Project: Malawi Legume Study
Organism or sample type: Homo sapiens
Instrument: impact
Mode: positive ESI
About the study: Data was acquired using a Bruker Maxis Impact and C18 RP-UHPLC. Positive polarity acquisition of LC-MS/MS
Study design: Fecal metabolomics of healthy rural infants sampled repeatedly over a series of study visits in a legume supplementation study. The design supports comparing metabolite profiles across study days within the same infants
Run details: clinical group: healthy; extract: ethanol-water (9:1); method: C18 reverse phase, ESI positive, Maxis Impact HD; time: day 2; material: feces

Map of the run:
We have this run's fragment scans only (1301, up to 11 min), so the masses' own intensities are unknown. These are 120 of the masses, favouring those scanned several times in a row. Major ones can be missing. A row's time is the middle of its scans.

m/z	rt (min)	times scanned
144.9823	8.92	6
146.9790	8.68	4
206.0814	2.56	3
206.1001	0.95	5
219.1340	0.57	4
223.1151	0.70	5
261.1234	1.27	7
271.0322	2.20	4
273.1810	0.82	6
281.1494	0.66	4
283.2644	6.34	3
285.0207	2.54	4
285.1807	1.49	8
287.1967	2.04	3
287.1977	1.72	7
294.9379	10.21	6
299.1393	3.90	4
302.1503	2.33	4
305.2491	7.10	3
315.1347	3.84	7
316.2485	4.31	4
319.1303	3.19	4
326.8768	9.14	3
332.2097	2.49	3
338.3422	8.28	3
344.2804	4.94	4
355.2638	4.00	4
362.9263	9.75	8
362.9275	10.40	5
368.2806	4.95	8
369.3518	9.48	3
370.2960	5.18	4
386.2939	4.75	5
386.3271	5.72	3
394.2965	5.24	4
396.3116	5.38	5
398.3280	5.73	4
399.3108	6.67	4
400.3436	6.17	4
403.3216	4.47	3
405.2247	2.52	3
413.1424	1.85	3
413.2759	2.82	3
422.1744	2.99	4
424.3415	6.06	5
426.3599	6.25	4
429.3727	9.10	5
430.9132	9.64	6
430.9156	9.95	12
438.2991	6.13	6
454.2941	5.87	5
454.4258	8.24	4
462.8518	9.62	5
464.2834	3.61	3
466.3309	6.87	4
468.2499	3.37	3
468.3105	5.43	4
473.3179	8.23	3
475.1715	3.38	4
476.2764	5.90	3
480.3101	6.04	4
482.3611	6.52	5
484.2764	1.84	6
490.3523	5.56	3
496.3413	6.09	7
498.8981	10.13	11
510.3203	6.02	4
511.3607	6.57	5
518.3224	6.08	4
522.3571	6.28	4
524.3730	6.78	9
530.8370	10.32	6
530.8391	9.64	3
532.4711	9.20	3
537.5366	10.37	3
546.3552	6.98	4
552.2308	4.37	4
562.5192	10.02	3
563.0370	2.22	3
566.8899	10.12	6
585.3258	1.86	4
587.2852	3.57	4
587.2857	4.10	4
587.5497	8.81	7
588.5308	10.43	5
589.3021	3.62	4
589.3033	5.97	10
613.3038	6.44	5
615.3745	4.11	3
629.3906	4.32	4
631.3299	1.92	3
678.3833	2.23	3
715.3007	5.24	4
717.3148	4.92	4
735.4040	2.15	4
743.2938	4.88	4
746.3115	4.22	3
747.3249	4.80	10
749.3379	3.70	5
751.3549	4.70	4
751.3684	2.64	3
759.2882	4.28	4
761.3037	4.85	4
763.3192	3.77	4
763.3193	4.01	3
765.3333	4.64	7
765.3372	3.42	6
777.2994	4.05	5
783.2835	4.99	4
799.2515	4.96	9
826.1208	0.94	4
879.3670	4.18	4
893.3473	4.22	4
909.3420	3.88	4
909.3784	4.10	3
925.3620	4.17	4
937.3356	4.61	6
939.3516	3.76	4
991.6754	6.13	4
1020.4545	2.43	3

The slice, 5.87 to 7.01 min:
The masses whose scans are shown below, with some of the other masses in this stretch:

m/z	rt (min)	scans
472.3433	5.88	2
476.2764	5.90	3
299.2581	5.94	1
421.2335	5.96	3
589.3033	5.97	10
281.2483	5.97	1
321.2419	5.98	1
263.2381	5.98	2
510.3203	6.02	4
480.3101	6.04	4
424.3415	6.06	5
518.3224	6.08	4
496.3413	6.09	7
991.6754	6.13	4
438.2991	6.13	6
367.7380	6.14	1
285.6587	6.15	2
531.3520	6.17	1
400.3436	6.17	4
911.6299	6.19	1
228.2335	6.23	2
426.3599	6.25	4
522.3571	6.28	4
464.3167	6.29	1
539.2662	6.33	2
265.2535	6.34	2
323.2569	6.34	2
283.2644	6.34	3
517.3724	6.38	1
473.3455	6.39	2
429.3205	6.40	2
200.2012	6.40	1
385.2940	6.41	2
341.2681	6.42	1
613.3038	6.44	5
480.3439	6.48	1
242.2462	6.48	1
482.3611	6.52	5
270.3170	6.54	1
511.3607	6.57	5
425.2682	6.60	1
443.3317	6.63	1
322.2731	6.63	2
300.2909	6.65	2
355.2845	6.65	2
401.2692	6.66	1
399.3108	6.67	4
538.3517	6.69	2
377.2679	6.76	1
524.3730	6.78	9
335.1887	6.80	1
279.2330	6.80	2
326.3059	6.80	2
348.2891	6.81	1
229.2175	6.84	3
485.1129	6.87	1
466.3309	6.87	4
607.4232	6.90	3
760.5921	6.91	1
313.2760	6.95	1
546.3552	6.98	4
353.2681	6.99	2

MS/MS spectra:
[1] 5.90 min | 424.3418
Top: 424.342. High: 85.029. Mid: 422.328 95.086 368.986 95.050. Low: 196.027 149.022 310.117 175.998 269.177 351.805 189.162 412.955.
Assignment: Best ion formula, uncertain: C25H46NO4+.

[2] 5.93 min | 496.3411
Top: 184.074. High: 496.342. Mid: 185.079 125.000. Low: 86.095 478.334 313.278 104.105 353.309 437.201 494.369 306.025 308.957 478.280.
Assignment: The ion is C24H51NO7P+. A better scan would help confirm this. (p = 0.97).
Peaks:
125.000 C2H6O4P+
184.074 C5H15NO4P+
496.342 C24H51NO7P+ precursor

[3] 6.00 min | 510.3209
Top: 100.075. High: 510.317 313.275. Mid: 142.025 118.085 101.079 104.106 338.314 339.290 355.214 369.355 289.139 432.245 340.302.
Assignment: Best ion formula, uncertain: C24H49NO8P+. A better scan would help confirm this. (p = 0.78).
Peaks:
100.075 C5H10NO+
104.106 C5H14NO+
118.085 C5H12NO2+
289.139 C10H26O7P+
313.275 C19H37O3+
339.290 C21H39O3+
510.317 C24H49NO8P+ precursor
Possible structures for C24H48NO8P [M+H]+ (probability):
0.27 CCCCCCCCCCCCCCCC(=O)OCC(O)COP(=O)(O)OCCNC(=O)CC
0.73 none of these

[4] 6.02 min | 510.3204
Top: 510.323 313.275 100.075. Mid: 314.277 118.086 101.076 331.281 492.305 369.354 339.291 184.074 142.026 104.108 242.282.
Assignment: Ion C24H49NO8P+, likely [M+H]+ of C24H48NO8P; structure open. (p = 0.79). Likely class: Glycerophospholipids.
Peaks:
100.075 C5H10NO+
104.108 C5H14NO+
118.086 C5H12NO2+
142.026 C2H9NO4P+
184.074 C5H15NO4P+
313.275 C19H37O3+
339.291 C21H39O3+
492.305 C24H47NO7P+ (loss of H2O)
510.323 C24H49NO8P+ precursor
Possible structures for C24H48NO8P [M+H]+ (probability):
0.38 CCCCCCCCCCCCCCCC(=O)OCC(O)COP(=O)(O)OCCNC(=O)CC
0.05 CCCCCCCCCCCCCCCC(=O)OCC(COP(=O)(O)OCC=NC)OC(C)O
0.04 CCCCCCCCCCCCCCCC(=O)OCC(COP(=O)(O)OC=CNC)OC(C)O
0.53 none of these

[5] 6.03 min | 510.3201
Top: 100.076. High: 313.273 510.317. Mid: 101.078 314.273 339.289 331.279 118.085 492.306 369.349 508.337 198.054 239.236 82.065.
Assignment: Best ion formula, uncertain: C24H49NO8P+. (p = 0.80). Likely class: Glycerophospholipids.
Peaks:
82.065 C5H8N+
100.076 C5H10NO+
239.236 C16H31O+
313.273 C19H37O3+
339.289 C21H39O3+
492.306 C24H47NO7P+ (loss of H2O)
510.317 C24H49NO8P+ precursor
Possible structures for C24H48NO8P [M+H]+ (probability):
0.38 CCCCCCCCCCCCCCCC(=O)OCC(O)COP(=O)(O)OCCNC(=O)CC
0.62 none of these

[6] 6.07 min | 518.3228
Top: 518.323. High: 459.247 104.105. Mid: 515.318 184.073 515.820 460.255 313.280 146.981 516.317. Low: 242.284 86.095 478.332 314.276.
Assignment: Likely the lipid LPC 16:0 (C24H50NO7P, [M+Na]+).

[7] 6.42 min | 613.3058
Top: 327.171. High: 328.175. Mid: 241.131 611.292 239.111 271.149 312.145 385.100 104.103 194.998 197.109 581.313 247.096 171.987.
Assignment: Best ion formula, uncertain: C35H41N4O6+. A better scan would help confirm this. (p = 0.75).
Peaks:
271.149 C21H19+
312.145 C15H22NO6+
327.171 C19H23N2O3+
Possible structures for C35H40N4O6 [M+H]+ (probability):
0.10 C=CC1=C(C)C(=C(C)c2[nH]c(C(C)c3[nH]c(C=C4NC(=O)C(C)=C4C=C)c(C)c3CCC(=O)O)c(CCC(=O)O)c2C)NC1=O
0.05 C=CC1=C(C)C(=Cc2[nH]c(Cc3[nH]c(C=C4NC(=O)C(C)=C4C=C)c(C)c3CCC(=O)OC)c(CCC(=O)OC)c2C)NC1=O
0.85 none of these

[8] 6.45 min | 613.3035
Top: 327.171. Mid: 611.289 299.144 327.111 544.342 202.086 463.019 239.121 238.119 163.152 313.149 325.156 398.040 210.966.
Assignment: Best ion formula, uncertain: C35H41N4O6+. (p = 0.57).
Peaks:
202.086 C12H12NO2+
238.119 C11H16N3O3+
299.144 C22H19O+
313.149 C13H21N4O5+
325.156 C19H21N2O3+
327.171 C19H23N2O3+

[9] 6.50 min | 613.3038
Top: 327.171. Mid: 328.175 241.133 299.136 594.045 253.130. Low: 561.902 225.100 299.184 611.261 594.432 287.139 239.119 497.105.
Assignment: Ion C35H41N4O6+, likely [M+H]+ of C35H40N4O6; structure open. (p = 0.76). Likely class: Tetrapyrroles and derivatives.
Peaks:
239.119 C15H15N2O+
241.133 C15H17N2O+
253.130 C11H17N4O3+
287.139 C16H19N2O3+
299.136 C12H19N4O5+
327.171 C19H23N2O3+
Possible structures for C35H40N4O6 [M+H]+ (probability):
0.17 C=CC1=C(C)C(=C(C)c2[nH]c(C(C)c3[nH]c(C=C4NC(=O)C(C)=C4C=C)c(C)c3CCC(=O)O)c(CCC(=O)O)c2C)NC1=O
0.83 none of these

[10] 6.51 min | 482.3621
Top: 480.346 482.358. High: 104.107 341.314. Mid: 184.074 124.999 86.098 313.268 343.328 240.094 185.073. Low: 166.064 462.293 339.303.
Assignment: The ion is C24H53NO6P+.

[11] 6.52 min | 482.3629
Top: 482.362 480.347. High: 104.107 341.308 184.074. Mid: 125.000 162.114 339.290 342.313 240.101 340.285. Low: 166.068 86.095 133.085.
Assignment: The ion is C24H53NO6P+.

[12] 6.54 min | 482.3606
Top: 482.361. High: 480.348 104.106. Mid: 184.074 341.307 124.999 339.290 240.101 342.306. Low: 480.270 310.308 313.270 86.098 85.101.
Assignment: The ion is C24H53NO6P+. (p = 1.00). Likely class: Glycerophospholipids.
Peaks:
85.101 C6H13+
104.106 C5H14NO+
124.999 C2H6O4P+
184.074 C5H15NO4P+
339.290 C21H39O3+
341.307 C21H41O3+
482.361 C24H53NO6P+ precursor

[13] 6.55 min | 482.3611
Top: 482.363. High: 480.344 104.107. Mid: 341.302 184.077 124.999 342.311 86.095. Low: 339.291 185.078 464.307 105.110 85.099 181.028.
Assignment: The ion is C24H53NO6P+.

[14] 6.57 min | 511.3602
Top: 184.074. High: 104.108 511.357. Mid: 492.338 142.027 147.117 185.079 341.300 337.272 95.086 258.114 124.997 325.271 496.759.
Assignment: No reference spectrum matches. Ranked ion formulas (unconfirmed): C28H51N2O4S+, score 0.08. By mass alone: 147.117 C11H15+, 104.108 C5H14NO+, 95.086 C7H11+. Possible markers: 104.108 (choline).

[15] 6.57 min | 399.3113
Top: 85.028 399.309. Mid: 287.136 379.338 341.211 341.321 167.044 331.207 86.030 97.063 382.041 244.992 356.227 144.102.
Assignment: Best ion formula, uncertain: C21H44NaO5+. Another ion of the same compound would help confirm this. (p = 0.69).
Peaks:
85.028 C4H5O2+
97.063 C4H10NaO+
399.309 C21H44NaO5+ precursor

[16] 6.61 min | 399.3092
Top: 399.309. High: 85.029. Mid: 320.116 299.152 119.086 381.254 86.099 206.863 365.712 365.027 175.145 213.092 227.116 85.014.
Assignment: Best ion formula, uncertain: C21H44NaO5+. Another ion of the same compound would help confirm this.

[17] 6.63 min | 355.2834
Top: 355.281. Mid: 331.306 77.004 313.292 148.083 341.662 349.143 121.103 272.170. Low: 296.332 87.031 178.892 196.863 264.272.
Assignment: Best ion formula, uncertain: C21H39O4+. A better scan would help confirm this.

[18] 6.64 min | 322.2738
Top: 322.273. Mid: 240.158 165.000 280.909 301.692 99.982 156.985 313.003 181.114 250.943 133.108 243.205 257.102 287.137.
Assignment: Best ion formula, uncertain: C20H36NO2+. A better scan would help confirm this.

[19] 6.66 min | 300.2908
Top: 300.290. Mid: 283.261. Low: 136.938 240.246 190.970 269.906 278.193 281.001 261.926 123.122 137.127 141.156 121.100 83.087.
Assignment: The ion is C18H38NO2+.

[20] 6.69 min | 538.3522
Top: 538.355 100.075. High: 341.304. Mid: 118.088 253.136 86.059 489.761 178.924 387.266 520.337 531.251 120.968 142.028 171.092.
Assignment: [M+H]+ of C26H52NO8P; a weak lead is CCCCCCCCCCCCCCCCCC(=O)OCC(O)COP(=O)(O)OCCNC(=O)CC or something close to it. (p = 0.68). Likely class: Glycerophospholipids.
Peaks:
86.059 C4H8NO+
100.075 C5H10NO+
120.968 C2H2O4P+
341.304 C21H41O3+
387.266 C21H40O4P+
520.337 C26H51NO7P+ (loss of H2O)
538.355 C26H53NO8P+ precursor

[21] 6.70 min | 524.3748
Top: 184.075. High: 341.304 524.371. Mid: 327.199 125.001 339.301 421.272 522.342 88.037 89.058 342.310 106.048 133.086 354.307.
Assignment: Best ion formula, uncertain: C26H55NO7P+. (p = 0.59). Likely class: Glycerophospholipids.
Peaks:
341.304 C21H41O3+
421.272 C21H42O6P+
524.371 C26H55NO7P+ precursor

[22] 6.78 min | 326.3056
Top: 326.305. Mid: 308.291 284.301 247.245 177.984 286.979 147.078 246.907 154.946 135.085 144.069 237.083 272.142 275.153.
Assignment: The ion is C20H40NO2+.

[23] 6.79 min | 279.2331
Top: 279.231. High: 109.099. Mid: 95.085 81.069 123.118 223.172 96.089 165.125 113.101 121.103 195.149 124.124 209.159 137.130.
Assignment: The ion is C18H31O2+.

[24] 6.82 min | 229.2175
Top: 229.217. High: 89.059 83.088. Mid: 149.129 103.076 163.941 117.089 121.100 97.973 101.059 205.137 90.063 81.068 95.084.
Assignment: Ion C14H29O2+, likely [M+H]+ of C14H28O2; structure open.

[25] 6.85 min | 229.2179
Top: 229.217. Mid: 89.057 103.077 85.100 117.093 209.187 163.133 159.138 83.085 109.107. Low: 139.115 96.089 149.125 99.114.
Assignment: Best ion formula, uncertain: C14H29O2+.

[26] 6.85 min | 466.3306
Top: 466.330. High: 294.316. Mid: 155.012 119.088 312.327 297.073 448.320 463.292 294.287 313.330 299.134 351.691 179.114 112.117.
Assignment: Best ion formula, uncertain: C23H49NO6P+.

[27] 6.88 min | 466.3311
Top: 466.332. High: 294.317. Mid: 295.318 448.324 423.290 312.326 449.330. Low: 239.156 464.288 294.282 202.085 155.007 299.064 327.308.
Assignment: Tentatively the lipid LPE O-18:1 (C23H48NO6P, [M+H]+).

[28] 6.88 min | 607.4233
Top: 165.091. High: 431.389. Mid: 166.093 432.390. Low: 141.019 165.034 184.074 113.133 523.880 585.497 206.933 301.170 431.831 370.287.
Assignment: Ion C35H59O8+, likely [M+H]+ of C35H58O8; structure open. (p = 0.77). Likely class: Prenol lipids.
Peaks:
141.019 C6H5O4+
165.091 C10H13O2+
431.389 C29H51O2+
Possible structures for C35H58O8 [M+H]+ (probability):
0.20 Cc1c(C)c2c(c(C)c1OC1OC(C(=O)O)C(O)C(O)C1O)CCC(C)(CCCC(C)CCCC(C)CCCC(C)C)O2 (in silico)
0.80 none of these

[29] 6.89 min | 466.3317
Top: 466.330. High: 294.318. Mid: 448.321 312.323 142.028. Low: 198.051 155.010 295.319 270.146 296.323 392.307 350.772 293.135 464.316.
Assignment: The ion is C23H49NO6P+. A better scan would help confirm this.

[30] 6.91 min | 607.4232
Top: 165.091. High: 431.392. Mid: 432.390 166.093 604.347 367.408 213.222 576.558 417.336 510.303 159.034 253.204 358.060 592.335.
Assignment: Best ion formula, uncertain: C35H59O8+. (p = 0.82). Likely class: Prenol lipids.
Peaks:
165.091 C10H13O2+
213.222 C14H29O+
417.336 C27H45O3+

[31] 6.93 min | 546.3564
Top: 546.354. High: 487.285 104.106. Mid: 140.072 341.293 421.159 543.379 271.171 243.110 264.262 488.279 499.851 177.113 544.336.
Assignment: The ion is C26H54NNaO7P+. A better scan would help confirm this.

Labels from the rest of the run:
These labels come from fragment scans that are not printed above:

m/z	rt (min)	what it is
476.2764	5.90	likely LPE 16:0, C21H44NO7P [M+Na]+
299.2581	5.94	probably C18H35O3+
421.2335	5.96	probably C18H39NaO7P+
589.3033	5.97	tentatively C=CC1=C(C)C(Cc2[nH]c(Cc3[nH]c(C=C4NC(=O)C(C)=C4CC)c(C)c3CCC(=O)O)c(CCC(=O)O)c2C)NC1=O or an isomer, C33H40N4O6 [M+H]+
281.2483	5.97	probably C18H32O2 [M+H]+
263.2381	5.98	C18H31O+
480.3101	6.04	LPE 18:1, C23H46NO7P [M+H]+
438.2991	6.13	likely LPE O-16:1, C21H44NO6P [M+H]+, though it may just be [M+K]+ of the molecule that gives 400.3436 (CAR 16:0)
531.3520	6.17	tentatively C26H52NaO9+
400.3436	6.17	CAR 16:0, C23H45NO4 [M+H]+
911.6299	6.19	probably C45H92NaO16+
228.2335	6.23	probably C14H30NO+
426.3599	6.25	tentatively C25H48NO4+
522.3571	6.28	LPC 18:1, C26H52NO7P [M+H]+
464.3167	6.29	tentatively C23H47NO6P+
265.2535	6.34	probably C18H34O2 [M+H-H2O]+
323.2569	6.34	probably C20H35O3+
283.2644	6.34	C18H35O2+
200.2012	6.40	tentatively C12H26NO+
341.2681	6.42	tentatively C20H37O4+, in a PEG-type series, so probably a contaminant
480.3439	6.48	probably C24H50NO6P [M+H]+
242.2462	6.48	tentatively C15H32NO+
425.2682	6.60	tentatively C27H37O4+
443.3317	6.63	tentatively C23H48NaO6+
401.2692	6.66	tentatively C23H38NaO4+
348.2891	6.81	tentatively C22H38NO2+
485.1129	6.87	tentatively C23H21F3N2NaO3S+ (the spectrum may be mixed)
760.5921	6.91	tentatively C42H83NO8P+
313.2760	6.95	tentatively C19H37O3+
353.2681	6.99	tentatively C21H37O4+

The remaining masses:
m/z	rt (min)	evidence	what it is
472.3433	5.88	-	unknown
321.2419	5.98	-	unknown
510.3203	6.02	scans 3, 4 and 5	probably C24H48NO8P [M+H]+
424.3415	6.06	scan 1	tentatively C25H46NO4+
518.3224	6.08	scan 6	likely LPC 16:0, C24H50NO7P [M+Na]+
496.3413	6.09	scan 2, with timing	probably [M+H]+ of the molecule that gives 518.3224 (likely LPC 16:0)
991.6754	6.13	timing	probably [2M+H]+ of the molecule that gives 518.3224 (likely LPC 16:0)
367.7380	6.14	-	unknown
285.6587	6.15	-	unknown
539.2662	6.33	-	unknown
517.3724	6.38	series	likely an ethoxylated polymer, one of a series with steps of C2H4O
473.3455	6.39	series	likely an ethoxylated polymer, one of a series with steps of C2H4O
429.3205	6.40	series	likely an ethoxylated polymer, one of a series with steps of C2H4O
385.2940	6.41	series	likely an ethoxylated polymer, one of a series with steps of C2H4O
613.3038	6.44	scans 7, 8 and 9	probably C35H40N4O6 [M+H]+
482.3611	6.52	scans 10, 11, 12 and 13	probably C24H53NO6P+
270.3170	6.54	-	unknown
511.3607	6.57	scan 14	unknown
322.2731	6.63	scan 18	tentatively C20H36NO2+
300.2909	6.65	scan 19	probably C18H38NO2+
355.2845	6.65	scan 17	tentatively C21H39O4+
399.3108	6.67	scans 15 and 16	tentatively C21H44NaO5+
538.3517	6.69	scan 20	tentatively CCCCCCCCCCCCCCCCCC(=O)OCC(O)COP(=O)(O)OCCNC(=O)CC or an isomer, C26H52NO8P [M+H]+
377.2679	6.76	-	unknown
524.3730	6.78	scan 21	tentatively C26H55NO7P+
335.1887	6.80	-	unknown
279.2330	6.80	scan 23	probably C18H31O2+
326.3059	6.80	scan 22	probably C20H40NO2+
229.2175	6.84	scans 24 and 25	probably C14H28O2 [M+H]+
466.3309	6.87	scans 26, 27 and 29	tentatively LPE O-18:1, C23H48NO6P [M+H]+
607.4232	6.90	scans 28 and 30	probably C35H58O8 [M+H]+
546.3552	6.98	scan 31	probably C26H54NNaO7P+

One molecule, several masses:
- At 6.08 min, 3 masses probably come from one molecule, likely LPC 16:0 (C24H50NO7P): 518.3224 [M+Na]+, 496.3413 [M+H]+ and 991.6754 [2M+H]+.